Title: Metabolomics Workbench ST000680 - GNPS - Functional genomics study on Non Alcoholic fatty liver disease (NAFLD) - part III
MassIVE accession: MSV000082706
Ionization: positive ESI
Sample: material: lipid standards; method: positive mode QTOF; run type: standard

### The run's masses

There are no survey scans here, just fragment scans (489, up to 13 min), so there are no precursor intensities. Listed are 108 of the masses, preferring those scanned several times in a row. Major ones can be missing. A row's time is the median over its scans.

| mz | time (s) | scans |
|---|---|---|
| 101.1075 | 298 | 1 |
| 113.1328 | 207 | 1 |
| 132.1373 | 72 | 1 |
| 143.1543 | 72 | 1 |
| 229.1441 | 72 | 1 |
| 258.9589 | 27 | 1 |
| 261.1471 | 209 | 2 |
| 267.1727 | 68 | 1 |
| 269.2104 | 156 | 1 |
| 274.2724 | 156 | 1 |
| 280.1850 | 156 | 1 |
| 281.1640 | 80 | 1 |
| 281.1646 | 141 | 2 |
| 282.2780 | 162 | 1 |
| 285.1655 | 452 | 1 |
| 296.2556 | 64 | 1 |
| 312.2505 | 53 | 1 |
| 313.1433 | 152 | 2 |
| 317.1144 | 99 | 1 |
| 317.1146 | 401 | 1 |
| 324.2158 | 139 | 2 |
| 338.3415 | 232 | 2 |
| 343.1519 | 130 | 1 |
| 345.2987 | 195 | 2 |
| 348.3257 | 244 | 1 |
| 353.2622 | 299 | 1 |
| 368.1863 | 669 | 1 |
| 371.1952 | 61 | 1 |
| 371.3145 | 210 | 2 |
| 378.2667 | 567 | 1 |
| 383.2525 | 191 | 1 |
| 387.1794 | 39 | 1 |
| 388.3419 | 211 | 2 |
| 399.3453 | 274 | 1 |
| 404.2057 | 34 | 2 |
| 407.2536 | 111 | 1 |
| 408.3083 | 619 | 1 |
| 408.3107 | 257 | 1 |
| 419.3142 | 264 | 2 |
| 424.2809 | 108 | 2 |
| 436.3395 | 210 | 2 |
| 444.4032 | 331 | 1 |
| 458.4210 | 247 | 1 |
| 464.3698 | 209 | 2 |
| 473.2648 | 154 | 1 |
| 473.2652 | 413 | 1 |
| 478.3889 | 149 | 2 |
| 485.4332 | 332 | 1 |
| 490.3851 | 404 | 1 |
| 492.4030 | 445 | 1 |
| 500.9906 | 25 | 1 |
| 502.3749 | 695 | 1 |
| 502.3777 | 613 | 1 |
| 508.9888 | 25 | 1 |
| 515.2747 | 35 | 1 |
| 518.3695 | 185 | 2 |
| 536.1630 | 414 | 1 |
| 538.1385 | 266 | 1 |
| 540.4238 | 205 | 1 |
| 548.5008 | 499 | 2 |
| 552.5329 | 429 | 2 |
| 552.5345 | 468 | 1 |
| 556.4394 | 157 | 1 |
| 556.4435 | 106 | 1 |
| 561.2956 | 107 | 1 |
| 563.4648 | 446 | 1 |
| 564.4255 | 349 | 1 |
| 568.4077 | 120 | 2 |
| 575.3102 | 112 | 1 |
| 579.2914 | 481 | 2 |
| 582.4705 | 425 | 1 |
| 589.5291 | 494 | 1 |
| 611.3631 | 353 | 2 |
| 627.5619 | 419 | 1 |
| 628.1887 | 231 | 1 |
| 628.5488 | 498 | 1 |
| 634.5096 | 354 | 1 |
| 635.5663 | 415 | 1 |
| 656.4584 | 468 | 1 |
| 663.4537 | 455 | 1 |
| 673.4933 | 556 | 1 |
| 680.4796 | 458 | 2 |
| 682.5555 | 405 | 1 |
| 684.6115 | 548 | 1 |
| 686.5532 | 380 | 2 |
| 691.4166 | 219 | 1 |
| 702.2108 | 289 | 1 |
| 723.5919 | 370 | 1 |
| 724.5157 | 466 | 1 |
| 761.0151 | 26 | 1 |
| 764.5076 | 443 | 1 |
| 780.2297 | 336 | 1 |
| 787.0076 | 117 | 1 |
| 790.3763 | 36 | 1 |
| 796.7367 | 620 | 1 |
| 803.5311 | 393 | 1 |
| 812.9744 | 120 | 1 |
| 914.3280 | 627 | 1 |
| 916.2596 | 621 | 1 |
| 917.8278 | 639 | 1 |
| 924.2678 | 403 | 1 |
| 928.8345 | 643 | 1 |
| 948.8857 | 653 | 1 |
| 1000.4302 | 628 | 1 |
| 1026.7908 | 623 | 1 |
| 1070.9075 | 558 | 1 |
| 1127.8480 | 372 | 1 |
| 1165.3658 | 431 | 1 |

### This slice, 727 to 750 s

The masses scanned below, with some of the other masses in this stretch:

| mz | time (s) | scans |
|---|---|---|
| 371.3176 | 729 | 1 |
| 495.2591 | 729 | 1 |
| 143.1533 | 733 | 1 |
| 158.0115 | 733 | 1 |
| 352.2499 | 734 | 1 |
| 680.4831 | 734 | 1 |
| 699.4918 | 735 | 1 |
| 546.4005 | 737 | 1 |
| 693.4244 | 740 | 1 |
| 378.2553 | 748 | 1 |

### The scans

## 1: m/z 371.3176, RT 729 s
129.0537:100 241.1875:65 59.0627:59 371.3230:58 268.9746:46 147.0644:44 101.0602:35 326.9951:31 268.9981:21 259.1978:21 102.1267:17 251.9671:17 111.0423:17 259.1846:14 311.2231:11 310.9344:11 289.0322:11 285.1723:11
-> Best ion formula, uncertain: C22H43O4+. This spectrum alone may not be enough to confirm it.

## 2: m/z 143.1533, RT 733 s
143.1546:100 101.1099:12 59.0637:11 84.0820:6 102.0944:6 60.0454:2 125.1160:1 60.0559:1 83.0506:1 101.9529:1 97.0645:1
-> Unassigned.

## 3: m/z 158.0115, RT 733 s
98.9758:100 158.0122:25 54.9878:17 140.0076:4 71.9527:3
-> Reads as inorganic or metal-containing ion.

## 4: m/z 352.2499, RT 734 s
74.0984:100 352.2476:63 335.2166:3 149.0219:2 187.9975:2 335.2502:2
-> Ion formula C20H34NO4+; adduct and structure open. A better scan would help confirm this.

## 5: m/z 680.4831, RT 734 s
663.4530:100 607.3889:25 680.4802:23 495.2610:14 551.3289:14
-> [M+NH4]+ of C42H63O4P; probably Tris(2,4-di-tert-butylphenyl)phosphate, CC(C)(C)c1ccc(OP(=O)(Oc2ccc(C(C)(C)C)cc2C(C)(C)C)Oc2ccc(C(C)(C)C)cc2C(C)(C)C)c(C(C)(C)C)c1 or a near isomer. Likely class: Organic phosphoric acids and derivatives.
Assigned peaks: 680.4802 C42H67NO4P+ precursor | 663.4530 C42H64O4P+ (NH3 lost) | 607.3889 C38H56O4P+ (C4H11N lost) | 551.3289 C34H48O4P+
Candidates for C42H63O4P [M+NH4]+, with the chance of each: Tris(2,4-di-tert-butylphenyl)phosphate, CC(C)(C)c1ccc(OP(=O)(Oc2ccc(C(C)(C)C)cc2C(C)(C)C)Oc2ccc(C(C)(C)C)cc2C(C)(C)C)c(C(C)(C)C)c1 0.36 | not listed 0.64

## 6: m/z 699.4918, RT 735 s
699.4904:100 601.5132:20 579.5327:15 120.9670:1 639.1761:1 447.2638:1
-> Ion C37H73NaO8P+, likely [M+Na]+ of C37H73O8P; structure open.
Assigned peaks: 699.4904 C37H73NaO8P+ precursor | 601.5132 C37H70NaO4+ (H3PO4 lost) | 579.5327 C35H72NaO4+

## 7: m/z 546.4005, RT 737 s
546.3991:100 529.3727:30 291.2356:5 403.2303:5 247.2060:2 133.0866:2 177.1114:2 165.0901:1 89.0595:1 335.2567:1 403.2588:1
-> Ion C29H56NO8+, likely [M+NH4]+ of C29H52O8; structure open.
Assigned peaks: 546.3991 C29H56NO8+ precursor | 529.3727 C29H53O8+ (NH3 lost) | 403.2303 C20H35O8+ | 247.2060 C17H27O+
Candidates for C29H52O8 [M+NH4]+, with the chance of each: CCCCCCC(C)(C)c1ccc(OCCOCCOCCOCCOCCOCCOCCO)cc1 0.18 | CCCCCCCCCc1ccc(OCCOCCOCCOCCOCCOCCOCCO)cc1 0.15 | CCC(C)CCC(CC)c1ccc(OCCOCCOCCOCCOCCOCCOCCO)cc1 0.05 | CC(C)CCCCCCc1ccc(OCCOCCOCCOCCOCCOCCOCCO)cc1 0.04 | not listed 0.58

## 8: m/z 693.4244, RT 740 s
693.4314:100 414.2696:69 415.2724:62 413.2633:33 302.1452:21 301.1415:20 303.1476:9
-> Best ion formula, uncertain: C40H60NaO8+. The selected precursor is its M+2 isotope peak.

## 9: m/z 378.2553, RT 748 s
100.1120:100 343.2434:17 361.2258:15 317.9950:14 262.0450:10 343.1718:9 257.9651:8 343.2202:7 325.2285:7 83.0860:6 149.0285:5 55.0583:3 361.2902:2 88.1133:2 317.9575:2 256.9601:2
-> Formula candidates: C24H32N3O+ 0.47; C22H37NO2P+ 0.10. Fragments with one fitting formula: 100.1120 C6H14N+, 83.0860 C6H11+.

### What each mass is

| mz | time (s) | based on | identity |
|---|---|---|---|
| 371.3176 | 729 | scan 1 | tentatively C22H43O4+ |
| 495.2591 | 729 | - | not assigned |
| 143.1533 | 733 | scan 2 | not assigned |
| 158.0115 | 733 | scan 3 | probably an inorganic or metal-containing ion |
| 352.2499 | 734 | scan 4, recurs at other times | probably C20H34NO4+ (perhaps background, or a peak's tail) |
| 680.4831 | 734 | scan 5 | likely Tris(2,4-di-tert-butylphenyl)phosphate or an isomer, C42H63O4P [M+NH4]+, usually a lab contaminant |
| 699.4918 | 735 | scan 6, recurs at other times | probably C37H73O8P [M+Na]+ (perhaps background, or a peak's tail) |
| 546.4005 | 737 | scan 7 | probably C29H52O8 [M+NH4]+ |
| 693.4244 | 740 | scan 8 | perhaps an isotope peak of C40H60NaO8+ |
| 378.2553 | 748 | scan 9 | not assigned |